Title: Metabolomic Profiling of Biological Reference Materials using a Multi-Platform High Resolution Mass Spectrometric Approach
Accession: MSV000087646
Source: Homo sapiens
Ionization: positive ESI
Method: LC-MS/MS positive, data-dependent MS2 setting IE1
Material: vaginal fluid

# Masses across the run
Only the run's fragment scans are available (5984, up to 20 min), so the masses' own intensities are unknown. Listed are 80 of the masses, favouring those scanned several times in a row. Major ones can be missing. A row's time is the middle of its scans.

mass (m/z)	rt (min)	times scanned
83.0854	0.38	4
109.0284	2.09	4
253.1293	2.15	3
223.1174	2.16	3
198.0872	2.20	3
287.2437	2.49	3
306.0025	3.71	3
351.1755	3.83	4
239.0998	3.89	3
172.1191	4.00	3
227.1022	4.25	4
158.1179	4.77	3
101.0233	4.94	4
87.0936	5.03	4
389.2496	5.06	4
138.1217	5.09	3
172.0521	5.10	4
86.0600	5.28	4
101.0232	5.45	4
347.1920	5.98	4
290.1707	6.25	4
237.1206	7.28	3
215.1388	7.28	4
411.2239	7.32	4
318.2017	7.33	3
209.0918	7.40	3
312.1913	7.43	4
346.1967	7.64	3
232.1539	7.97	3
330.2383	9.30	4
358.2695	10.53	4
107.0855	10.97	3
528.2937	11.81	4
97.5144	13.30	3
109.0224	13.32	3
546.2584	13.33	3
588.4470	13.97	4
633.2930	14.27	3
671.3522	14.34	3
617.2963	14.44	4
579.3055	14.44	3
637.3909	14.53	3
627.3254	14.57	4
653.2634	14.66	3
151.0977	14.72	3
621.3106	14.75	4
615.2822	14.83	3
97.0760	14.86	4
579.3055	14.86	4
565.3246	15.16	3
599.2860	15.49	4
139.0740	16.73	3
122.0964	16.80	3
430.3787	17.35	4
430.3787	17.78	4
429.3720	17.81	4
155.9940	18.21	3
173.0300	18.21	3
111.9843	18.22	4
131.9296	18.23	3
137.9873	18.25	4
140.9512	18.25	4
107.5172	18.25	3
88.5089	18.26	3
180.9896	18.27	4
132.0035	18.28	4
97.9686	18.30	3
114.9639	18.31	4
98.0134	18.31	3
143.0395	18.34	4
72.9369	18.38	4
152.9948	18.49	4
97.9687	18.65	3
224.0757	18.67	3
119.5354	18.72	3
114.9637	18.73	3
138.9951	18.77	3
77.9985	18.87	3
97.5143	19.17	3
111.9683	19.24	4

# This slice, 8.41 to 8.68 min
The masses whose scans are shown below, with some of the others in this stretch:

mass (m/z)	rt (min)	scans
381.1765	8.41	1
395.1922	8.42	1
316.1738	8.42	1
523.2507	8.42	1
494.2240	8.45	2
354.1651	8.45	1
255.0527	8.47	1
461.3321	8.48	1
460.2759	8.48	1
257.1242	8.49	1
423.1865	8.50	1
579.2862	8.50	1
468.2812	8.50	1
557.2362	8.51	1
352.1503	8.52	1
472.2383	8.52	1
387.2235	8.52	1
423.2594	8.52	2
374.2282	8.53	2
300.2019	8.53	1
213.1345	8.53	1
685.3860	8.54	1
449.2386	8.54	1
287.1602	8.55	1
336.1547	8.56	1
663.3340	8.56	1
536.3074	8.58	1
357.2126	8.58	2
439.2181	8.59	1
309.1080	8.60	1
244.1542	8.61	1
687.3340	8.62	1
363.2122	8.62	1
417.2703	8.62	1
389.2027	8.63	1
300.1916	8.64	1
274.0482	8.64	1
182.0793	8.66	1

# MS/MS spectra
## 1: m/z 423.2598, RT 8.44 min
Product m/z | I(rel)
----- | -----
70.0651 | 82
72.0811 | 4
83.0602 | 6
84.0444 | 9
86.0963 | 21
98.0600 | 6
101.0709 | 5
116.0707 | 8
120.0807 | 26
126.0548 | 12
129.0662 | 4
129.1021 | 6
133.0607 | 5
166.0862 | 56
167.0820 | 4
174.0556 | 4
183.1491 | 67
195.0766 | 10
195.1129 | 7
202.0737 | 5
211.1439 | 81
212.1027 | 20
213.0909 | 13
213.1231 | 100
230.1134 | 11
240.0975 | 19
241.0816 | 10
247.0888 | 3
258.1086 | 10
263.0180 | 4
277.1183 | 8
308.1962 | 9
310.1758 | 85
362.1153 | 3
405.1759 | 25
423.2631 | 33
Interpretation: Likely formula C21H34N4O5 ([M+H]+, ion C21H35N4O5+).
Structure candidates for C21H34N4O5 [M+H]+, most likely first:
- CC(C)CC(N)C(=O)N1CCCC1C(=O)N1CCCC1C(=O)N1CCCC1C(=O)O (in silico) 0.12
- CCC(C)C(N)C(=O)N1CCCC1C(=O)N1CCCC1C(=O)N1CCCC1C(=O)O (in silico) 0.09
- none of these 0.79
Fragment ions:
- 70.0651 C4H8N+
- 83.0602 C4H7N2+
- 84.0444 C4H6NO+
- 86.0963 C5H12N+
- 98.0600 C5H8NO+
- 101.0709 C4H9N2O+
- 116.0707 C5H10NO2+
- 120.0807 C8H10N+
- 126.0548 C6H8NO2+
- 129.0662 C5H9N2O2+
- 129.1021 C6H13N2O+
- 133.0607 C4H9N2O3+
- 166.0862 C9H12NO2+
- 174.0556 C10H8NO2+
- 183.1491 C10H19N2O+
- 195.0766 C9H11N2O3+
- 195.1129 C10H15N2O2+
- 211.1439 C11H19N2O2+
- 212.1027 C9H14N3O3+
- 213.0909 C14H13O2+
- 213.1231 C10H17N2O3+
- 230.1134 C9H16N3O4+
- 240.0975 C10H14N3O4+
- 241.0816 C10H13N2O5+
- 258.1086 C10H16N3O5+
- 277.1183 C14H17N2O4+
- 308.1962 C16H26N3O3+
- 310.1758 C15H24N3O4+
- 423.2631 C21H35N4O5+ (precursor)

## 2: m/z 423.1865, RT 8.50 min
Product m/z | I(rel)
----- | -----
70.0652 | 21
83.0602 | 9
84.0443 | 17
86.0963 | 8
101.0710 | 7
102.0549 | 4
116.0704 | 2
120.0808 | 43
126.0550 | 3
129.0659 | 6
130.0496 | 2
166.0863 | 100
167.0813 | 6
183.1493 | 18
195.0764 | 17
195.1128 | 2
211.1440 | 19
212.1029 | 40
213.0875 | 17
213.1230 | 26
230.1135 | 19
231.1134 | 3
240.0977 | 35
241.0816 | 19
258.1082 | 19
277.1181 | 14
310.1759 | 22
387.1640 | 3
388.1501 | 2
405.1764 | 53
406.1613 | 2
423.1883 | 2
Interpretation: Likely formula C19H26N4O7 ([M+H]+, ion C19H27N4O7+).
Structure candidates for C19H26N4O7 [M+H]+, most likely first:
- Gln-Glu-Phe, NC(=O)CCC(N)C(=O)NC(CCC(=O)O)C(=O)NC(Cc1ccccc1)C(=O)O 0.27
- Glu-Gln-Phe, NC(=O)CCC(NC(=O)C(N)CCC(=O)O)C(=O)NC(Cc1ccccc1)C(=O)O 0.10
- none of these 0.63
Fragment ions:
- 70.0652 C4H8N+
- 83.0602 C4H7N2+
- 84.0443 C4H6NO+
- 86.0963 C5H12N+
- 101.0710 C4H9N2O+
- 120.0808 C8H10N+
- 129.0659 C5H9N2O2+
- 166.0863 C9H12NO2+
- 167.0813 C8H11N2O2+
- 183.1493 C10H19N2O+
- 195.0764 C9H11N2O3+
- 211.1440 C11H19N2O2+
- 212.1029 C9H14N3O3+
- 213.0875 C9H13N2O4+
- 213.1230 C10H17N2O3+
- 230.1135 C9H16N3O4+
- 240.0977 C10H14N3O4+
- 241.0816 C10H13N2O5+
- 258.1082 C10H16N3O5+
- 277.1181 C14H17N2O4+
- 310.1759 C15H24N3O4+
- 405.1764 C19H25N4O6+ (H2O lost)
- 423.1883 C19H27N4O7+ (precursor)

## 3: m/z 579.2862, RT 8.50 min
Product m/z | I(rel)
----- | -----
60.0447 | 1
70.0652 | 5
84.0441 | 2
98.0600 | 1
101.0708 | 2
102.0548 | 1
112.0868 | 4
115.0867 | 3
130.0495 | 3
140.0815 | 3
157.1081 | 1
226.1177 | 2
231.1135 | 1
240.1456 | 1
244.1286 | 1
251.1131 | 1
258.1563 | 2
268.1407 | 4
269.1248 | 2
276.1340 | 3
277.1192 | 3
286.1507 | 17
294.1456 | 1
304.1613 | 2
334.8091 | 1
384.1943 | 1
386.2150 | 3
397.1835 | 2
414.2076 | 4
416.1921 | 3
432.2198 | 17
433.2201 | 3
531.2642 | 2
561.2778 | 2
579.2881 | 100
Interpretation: Likely formula C25H38N8O8 ([M+H]+, ion C25H39N8O8+).
Structure candidates for C25H38N8O8 [M+H]+, most likely first:
- CC(=O)NC(CO)C(=O)NC(CCCNC(=N)N)C(=O)NC(CCC(N)=O)C(=O)NC(Cc1ccccc1)C(=O)O (in silico) 0.19
- none of these 0.81
Fragment ions:
- 70.0652 C4H8N+
- 84.0441 C4H6NO+
- 101.0708 C4H9N2O+
- 102.0548 C4H8NO2+
- 112.0868 C5H10N3+
- 115.0867 C5H11N2O+
- 130.0495 C5H8NO3+
- 140.0815 C6H10N3O+
- 157.1081 C6H13N4O+
- 226.1177 C10H16N3O3+
- 231.1135 C13H15N2O2+
- 240.1456 C10H18N5O2+
- 244.1286 C10H18N3O4+
- 258.1563 C10H20N5O3+
- 268.1407 C11H18N5O3+
- 276.1340 C14H18N3O3+
- 286.1507 C11H20N5O4+
- 304.1613 C11H22N5O5+
- 386.2150 C15H28N7O5+
- 397.1835 C16H25N6O6+
- 416.1921 C20H26N5O5+
- 432.2198 C16H30N7O7+
- 433.2201 C20H29N6O5+
- 561.2778 C25H37N8O7+ (H2O lost)
- 579.2881 C25H39N8O8+ (precursor)

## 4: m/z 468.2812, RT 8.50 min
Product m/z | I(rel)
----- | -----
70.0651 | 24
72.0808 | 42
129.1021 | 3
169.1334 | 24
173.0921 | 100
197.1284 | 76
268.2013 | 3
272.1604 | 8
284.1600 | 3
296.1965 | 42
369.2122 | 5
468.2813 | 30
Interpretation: Likely formula C22H37N5O6 ([M+H]+, ion C22H38N5O6+).
Structure candidates for C22H37N5O6 [M+H]+, most likely first:
- CC(C)C(N)C(=O)N1CCCC1C(=O)NC(C(=O)N1CCCC1C(=O)NCC(=O)O)C(C)C (in silico) 0.20
- none of these 0.80
Fragment ions:
- 70.0651 C4H8N+
- 72.0808 C4H10N+
- 169.1334 C9H17N2O+
- 173.0921 C7H13N2O3+
- 197.1284 C10H17N2O2+
- 272.1604 C12H22N3O4+
- 296.1965 C15H26N3O3+
- 369.2122 C17H29N4O5+ (C5H9NO lost)
- 468.2813 C22H38N5O6+ (precursor)

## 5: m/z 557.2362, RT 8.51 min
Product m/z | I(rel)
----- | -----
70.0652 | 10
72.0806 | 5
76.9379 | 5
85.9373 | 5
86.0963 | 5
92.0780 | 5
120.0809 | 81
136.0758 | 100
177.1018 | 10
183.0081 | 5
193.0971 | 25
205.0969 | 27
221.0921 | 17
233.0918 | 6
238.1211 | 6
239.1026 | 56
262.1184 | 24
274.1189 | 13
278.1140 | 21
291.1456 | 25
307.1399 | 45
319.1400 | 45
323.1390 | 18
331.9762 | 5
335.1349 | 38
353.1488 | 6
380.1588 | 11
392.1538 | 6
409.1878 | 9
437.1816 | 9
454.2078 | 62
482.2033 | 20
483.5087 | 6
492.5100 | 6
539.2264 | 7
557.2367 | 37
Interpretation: Likely formula C26H32N6O8 ([M+H]+, ion C26H33N6O8+).
Structure candidates for C26H32N6O8 [M+H]+, most likely first:
- NC(Cc1ccccc1)C(=O)NCC(=O)NCC(=O)NCC(=O)NC(Cc1ccc(O)cc1)C(=O)NCC(=O)O (in silico) 0.07
- NC(Cc1ccc(O)cc1)C(=O)NCC(=O)NCC(=O)NCC(=O)NC(Cc1ccccc1)C(=O)NCC(=O)O (in silico) 0.03
- none of these 0.90
Fragment ions:
- 70.0652 C4H8N+
- 72.0806 C4H10N+
- 86.0963 C5H12N+
- 120.0809 C8H10N+
- 136.0758 C8H10NO+
- 177.1018 C10H13N2O+
- 193.0971 C10H13N2O2+
- 205.0969 C11H13N2O2+
- 221.0921 C11H13N2O3+
- 233.0918 C12H13N2O3+
- 239.1026 C11H15N2O4+
- 262.1184 C13H16N3O3+
- 274.1189 C14H16N3O3+
- 278.1140 C13H16N3O4+
- 291.1456 C14H19N4O3+
- 307.1399 C14H19N4O4+
- 319.1400 C15H19N4O4+
- 323.1390 C19H19N2O3+
- 335.1349 C15H19N4O5+
- 353.1488 C20H21N2O4+
- 409.1878 C22H25N4O4+
- 437.1816 C23H25N4O5+
- 454.2078 C23H28N5O5+
- 482.2033 C24H28N5O6+ (C2H5NO2 lost)
- 539.2264 C26H31N6O7+ (H2O lost)
- 557.2367 C26H33N6O8+ (precursor)

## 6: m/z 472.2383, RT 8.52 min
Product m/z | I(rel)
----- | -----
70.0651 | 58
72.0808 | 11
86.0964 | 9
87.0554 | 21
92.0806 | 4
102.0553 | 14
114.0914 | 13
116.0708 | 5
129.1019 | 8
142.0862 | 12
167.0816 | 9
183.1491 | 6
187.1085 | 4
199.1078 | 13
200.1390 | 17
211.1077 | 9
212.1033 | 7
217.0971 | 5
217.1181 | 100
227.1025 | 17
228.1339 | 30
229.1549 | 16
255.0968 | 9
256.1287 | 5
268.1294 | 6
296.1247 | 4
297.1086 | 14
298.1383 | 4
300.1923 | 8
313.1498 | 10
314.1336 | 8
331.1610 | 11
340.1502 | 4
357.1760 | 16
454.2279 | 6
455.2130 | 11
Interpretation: Neutral losses: NH3 to 455.2130. Small ions: 167.0816 C8H11N2O2+, 142.0862 C7H12NO2+, 129.1019 C6H13N2O+, 116.0708 C5H10NO2+, 114.0914 C6H12NO+, 102.0553 C4H8NO2+, 87.0554 C3H7N2O+, 86.0964 C5H12N+, 72.0808 C4H10N+, 70.0651 C4H8N+. Possible markers: 70.0651 (proline immonium). Tentative formulas, best first: C20H34N5O8+ 0.28.

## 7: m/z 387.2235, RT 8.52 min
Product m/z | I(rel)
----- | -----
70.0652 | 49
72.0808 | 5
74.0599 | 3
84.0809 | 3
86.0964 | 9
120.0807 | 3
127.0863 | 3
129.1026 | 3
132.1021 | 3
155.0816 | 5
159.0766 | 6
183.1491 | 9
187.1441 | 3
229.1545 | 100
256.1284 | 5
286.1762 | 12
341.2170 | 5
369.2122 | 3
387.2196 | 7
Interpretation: Likely formula C17H30N4O6 ([M+H]+, ion C17H31N4O6+).
Structure candidates for C17H30N4O6 [M+H]+, most likely first:
- CCC(C)C(NC(=O)C1CCCN1C(=O)CNC(=O)C(N)C(C)O)C(=O)O (in silico) 0.08
- CC(C)CC(NC(=O)C1CCCN1C(=O)CNC(=O)C(N)C(C)O)C(=O)O (in silico) 0.05
- none of these 0.87
Fragment ions:
- 70.0652 C4H8N+
- 72.0808 C4H10N+
- 86.0964 C5H12N+
- 155.0816 C7H11N2O2+
- 159.0766 C6H11N2O3+
- 183.1491 C10H19N2O+
- 229.1545 C11H21N2O3+
- 256.1284 C11H18N3O4+
- 286.1762 C13H24N3O4+
- 341.2170 C16H29N4O4+ (CH2O2 lost)
- 387.2196 C17H31N4O6+ (precursor)

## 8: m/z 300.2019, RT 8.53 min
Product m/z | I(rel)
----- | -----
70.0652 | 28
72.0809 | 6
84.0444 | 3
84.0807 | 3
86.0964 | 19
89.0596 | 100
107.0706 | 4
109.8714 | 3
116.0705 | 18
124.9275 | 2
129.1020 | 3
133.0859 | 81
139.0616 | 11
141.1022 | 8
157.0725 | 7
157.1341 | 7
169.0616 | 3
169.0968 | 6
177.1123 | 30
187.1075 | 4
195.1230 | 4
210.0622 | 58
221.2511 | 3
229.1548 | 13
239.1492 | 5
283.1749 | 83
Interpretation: Ion formula C12H30NO7+; adduct and structure open.
Fragment ions:
- 89.0596 C4H9O2+
- 133.0859 C6H13O3+
- 195.1230 C8H19O5+
- 239.1492 C10H23O6+ (C2H7NO lost)
- 283.1749 C12H27O7+ (NH3 lost)

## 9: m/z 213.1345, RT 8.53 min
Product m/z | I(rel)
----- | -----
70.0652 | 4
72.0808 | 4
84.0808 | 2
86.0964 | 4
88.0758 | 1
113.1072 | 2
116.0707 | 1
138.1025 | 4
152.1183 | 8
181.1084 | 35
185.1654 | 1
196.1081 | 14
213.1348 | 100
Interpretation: Likely formula C9H16N4O2 ([M+H]+, ion C9H17N4O2+).
Fragment ions:
- 70.0652 C4H8N+
- 72.0808 C4H10N+
- 84.0808 C5H10N+
- 86.0964 C5H12N+
- 113.1072 C6H13N2+
- 138.1025 C7H12N3+ (C2H5NO2 lost)
- 152.1183 C8H14N3+ (CH3NO2 lost)
- 181.1084 C8H13N4O+ (CH4O lost)
- 196.1081 C9H14N3O2+ (NH3 lost)
- 213.1348 C9H17N4O2+ (precursor)

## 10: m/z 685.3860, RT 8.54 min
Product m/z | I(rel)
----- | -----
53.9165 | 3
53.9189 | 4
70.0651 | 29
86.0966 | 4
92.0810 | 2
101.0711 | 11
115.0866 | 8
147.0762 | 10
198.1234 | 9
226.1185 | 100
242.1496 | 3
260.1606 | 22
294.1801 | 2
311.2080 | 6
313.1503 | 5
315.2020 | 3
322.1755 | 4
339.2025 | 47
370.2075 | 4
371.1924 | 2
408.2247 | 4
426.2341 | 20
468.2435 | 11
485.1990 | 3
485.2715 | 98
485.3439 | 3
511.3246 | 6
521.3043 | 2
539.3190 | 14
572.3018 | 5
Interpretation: Likely formula C30H52N8O10 ([M+H]+, ion C30H53N8O10+).
Fragment ions:
- 70.0651 C4H8N+
- 86.0966 C5H12N+
- 101.0711 C4H9N2O+
- 115.0866 C5H11N2O+
- 147.0762 C5H11N2O3+
- 198.1234 C9H16N3O2+
- 226.1185 C10H16N3O3+
- 260.1606 C11H22N3O4+
- 311.2080 C15H27N4O3+
- 408.2247 C19H30N5O5+
- 485.2715 C21H37N6O7+
- 539.3190 C25H43N6O7+
- 572.3018 C24H42N7O9+

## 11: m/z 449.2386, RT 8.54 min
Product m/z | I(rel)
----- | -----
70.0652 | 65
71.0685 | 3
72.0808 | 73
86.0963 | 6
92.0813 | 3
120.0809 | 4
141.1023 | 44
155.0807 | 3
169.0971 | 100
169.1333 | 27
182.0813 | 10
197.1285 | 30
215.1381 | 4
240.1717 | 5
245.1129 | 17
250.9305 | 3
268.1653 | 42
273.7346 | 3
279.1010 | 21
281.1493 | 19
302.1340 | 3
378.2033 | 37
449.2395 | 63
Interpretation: Likely formula C22H32N4O6 ([M+H]+, ion C22H33N4O6+).
Structure candidates for C22H32N4O6 [M+H]+, most likely first:
- CC(N)C(=O)N1CCCC1C(=O)NC(C(=O)NC(Cc1ccc(O)cc1)C(=O)O)C(C)C (in silico) 0.21
- none of these 0.79
Fragment ions:
- 70.0652 C4H8N+
- 72.0808 C4H10N+
- 86.0963 C5H12N+
- 141.1023 C7H13N2O+
- 169.0971 C8H13N2O2+
- 169.1333 C9H17N2O+
- 182.0813 C9H12NO3+
- 197.1285 C10H17N2O2+
- 245.1129 C10H17N2O5+
- 268.1653 C13H22N3O3+
- 281.1493 C14H21N2O4+
- 378.2033 C19H28N3O5+ (C3H5NO lost)
- 449.2395 C22H33N4O6+ (precursor)

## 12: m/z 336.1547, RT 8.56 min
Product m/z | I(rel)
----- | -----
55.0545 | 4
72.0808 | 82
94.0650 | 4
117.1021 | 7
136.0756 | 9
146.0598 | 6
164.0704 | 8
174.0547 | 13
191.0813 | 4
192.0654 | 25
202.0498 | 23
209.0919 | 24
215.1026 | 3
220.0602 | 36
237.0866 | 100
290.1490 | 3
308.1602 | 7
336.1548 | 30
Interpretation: Likely formula C16H21N3O5 ([M+H]+, ion C16H22N3O5+). Class: Carboxylic acids and derivatives.
Structure candidates for C16H21N3O5 [M+H]+, most likely first:
- CC(C)C(N)C(=O)NC(CC(=O)c1ccccc1NC=O)C(=O)O (in silico) 0.20
- none of these 0.80
Fragment ions:
- 55.0545 C4H7+
- 72.0808 C4H10N+
- 117.1021 C5H13N2O+
- 136.0756 C8H10NO+
- 146.0598 C9H8NO+
- 164.0704 C9H10NO2+
- 174.0547 C10H8NO2+
- 192.0654 C10H10NO3+
- 202.0498 C11H8NO3+
- 209.0919 C10H13N2O3+
- 220.0602 C11H10NO4+
- 237.0866 C11H13N2O4+ (C5H9NO lost)
- 308.1602 C15H22N3O4+ (CO lost)
- 336.1548 C16H22N3O5+ (precursor)

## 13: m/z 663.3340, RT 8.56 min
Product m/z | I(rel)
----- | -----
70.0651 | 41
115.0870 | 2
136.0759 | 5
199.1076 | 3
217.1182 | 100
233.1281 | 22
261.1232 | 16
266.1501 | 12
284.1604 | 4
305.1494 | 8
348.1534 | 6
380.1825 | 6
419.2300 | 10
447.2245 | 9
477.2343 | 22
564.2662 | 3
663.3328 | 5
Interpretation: Likely formula C31H46N6O10 ([M+H]+, ion C31H47N6O10+).
Structure candidates for C31H46N6O10 [M+H]+, most likely first:
- CC(C)C(N)C(=O)NC(CO)C(=O)N1CCCC1C(=O)NC(Cc1ccc(O)cc1)C(=O)N1CCCC1C(=O)NC(C(=O)O)C(C)O (in silico) 0.16
- none of these 0.84
Fragment ions:
- 70.0651 C4H8N+
- 136.0759 C8H10NO+
- 217.1182 C9H17N2O4+
- 233.1281 C13H17N2O2+
- 261.1232 C14H17N2O3+
- 266.1501 C13H20N3O3+
- 305.1494 C16H21N2O4+
- 380.1825 C18H26N3O6+
- 447.2245 C22H31N4O6+
- 477.2343 C23H33N4O7+
- 663.3328 C31H47N6O10+ (precursor)

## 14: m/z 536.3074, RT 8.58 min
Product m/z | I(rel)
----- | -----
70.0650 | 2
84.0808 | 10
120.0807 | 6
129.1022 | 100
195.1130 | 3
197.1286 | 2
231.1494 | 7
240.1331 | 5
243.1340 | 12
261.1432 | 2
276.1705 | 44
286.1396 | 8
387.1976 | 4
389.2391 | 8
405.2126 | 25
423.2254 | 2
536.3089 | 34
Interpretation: Likely formula C26H41N5O7 ([M+H]+, ion C26H42N5O7+).
Structure candidates for C26H41N5O7 [M+H]+, most likely first:
- CC(C)CC(NC(=O)C(CCC(=O)O)NC(=O)C(CCCCN)NC(=O)C(N)Cc1ccccc1)C(=O)O (in silico) 0.07
- CCC(C)C(NC(=O)C(CCC(=O)O)NC(=O)C(CCCCN)NC(=O)C(N)Cc1ccccc1)C(=O)O (in silico) 0.03
- none of these 0.90
Fragment ions:
- 84.0808 C5H10N+
- 120.0807 C8H10N+
- 129.1022 C6H13N2O+
- 231.1494 C14H19N2O+
- 243.1340 C11H19N2O4+
- 276.1705 C15H22N3O2+
- 286.1396 C12H20N3O5+
- 389.2391 C17H33N4O6+
- 405.2126 C20H29N4O5+
- 536.3089 C26H42N5O7+ (precursor)

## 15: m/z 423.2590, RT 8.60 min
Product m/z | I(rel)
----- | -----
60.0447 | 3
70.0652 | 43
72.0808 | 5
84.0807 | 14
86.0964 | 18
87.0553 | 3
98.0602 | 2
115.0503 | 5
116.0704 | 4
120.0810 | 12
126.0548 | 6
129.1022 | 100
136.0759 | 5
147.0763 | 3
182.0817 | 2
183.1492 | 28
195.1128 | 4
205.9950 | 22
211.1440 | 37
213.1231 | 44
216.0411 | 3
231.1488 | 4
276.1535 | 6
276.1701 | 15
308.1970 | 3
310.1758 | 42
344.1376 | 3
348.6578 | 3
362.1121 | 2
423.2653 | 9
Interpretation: Likely formula C21H34N4O5 ([M+H]+, ion C21H35N4O5+). Class: Polypeptides.
Structure candidates for C21H34N4O5 [M+H]+, most likely first:
- CC(C)CC(N)C(=O)N1CCCC1C(=O)N1CCCC1C(=O)N1CCCC1C(=O)O (in silico) 0.12
- CCC(C)C(N)C(=O)N1CCCC1C(=O)N1CCCC1C(=O)N1CCCC1C(=O)O (in silico) 0.09
- none of these 0.79
Fragment ions:
- 70.0652 C4H8N+
- 72.0808 C4H10N+
- 84.0807 C5H10N+
- 86.0964 C5H12N+
- 115.0503 C4H7N2O2+
- 116.0704 C5H10NO2+
- 120.0810 C8H10N+
- 126.0548 C6H8NO2+
- 129.1022 C6H13N2O+
- 136.0759 C8H10NO+
- 183.1492 C10H19N2O+
- 211.1440 C11H19N2O2+
- 213.1231 C10H17N2O3+
- 231.1488 C14H19N2O+
- 276.1701 C15H22N3O2+
- 310.1758 C15H24N3O4+

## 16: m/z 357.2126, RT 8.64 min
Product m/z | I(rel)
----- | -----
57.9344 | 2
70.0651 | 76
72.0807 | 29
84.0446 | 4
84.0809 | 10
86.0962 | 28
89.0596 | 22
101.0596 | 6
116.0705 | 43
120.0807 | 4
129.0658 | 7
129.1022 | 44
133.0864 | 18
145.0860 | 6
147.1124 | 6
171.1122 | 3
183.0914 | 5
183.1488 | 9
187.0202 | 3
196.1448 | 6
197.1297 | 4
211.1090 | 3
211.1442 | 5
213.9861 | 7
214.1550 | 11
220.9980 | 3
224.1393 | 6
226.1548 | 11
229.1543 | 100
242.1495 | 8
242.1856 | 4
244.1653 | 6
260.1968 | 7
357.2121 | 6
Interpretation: Likely formula C16H28N4O5 ([M+H]+, ion C16H29N4O5+).
Fragment ions:
- 70.0651 C4H8N+
- 72.0807 C4H10N+
- 84.0809 C5H10N+
- 86.0962 C5H12N+
- 89.0596 C4H9O2+
- 101.0596 C5H9O2+
- 116.0705 C5H10NO2+
- 120.0807 C8H10N+
- 129.0658 C5H9N2O2+
- 129.1022 C6H13N2O+
- 133.0864 C6H13O3+
- 145.0860 C7H13O3+
- 147.1124 C6H15N2O2+
- 183.0914 C12H11N2+
- 183.1488 C10H19N2O+
- 196.1448 C10H18N3O+
- 211.1442 C11H19N2O2+
- 214.1550 C10H20N3O2+
- 224.1393 C11H18N3O2+
- 226.1548 C11H20N3O2+
- 229.1543 C11H21N2O3+
- 242.1495 C11H20N3O3+
- 244.1653 C11H22N3O3+
- 260.1968 C12H26N3O3+ (C4H3NO2 lost)
- 357.2121 C16H29N4O5+ (precursor)

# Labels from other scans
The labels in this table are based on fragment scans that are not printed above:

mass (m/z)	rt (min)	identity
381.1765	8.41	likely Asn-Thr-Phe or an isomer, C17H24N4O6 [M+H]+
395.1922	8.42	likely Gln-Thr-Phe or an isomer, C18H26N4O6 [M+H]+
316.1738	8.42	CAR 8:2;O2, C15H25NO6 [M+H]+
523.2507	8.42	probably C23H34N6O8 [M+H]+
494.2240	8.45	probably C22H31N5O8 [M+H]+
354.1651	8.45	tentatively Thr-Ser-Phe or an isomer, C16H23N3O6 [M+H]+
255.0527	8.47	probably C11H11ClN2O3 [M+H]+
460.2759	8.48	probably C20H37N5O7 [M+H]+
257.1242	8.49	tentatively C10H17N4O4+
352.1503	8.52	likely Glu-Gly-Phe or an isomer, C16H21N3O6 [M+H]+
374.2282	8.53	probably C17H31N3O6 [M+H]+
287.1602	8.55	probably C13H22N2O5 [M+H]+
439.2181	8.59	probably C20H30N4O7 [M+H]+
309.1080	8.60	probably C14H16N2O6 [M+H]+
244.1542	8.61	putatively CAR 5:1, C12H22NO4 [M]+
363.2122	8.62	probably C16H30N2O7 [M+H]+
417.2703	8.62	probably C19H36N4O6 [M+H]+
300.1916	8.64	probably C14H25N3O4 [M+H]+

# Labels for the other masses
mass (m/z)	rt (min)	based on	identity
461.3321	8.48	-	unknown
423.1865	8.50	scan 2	probably C19H26N4O7 [M+H]+
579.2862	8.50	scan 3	probably C25H38N8O8 [M+H]+
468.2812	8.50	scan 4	probably C22H37N5O6 [M+H]+
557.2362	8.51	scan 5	probably C26H32N6O8 [M+H]+
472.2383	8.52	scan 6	unknown
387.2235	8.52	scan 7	probably C17H30N4O6 [M+H]+
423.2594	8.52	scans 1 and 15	probably C21H34N4O5 [M+H]+
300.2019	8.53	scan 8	C12H30NO7+
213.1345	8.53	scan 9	probably C9H16N4O2 [M+H]+
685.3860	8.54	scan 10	probably C30H52N8O10 [M+H]+
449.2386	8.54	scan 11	probably C22H32N4O6 [M+H]+
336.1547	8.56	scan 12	probably C16H21N3O5 [M+H]+
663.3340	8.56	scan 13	probably C31H46N6O10 [M+H]+
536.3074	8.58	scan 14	probably C26H41N5O7 [M+H]+
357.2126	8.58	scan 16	probably C16H28N4O5 [M+H]+
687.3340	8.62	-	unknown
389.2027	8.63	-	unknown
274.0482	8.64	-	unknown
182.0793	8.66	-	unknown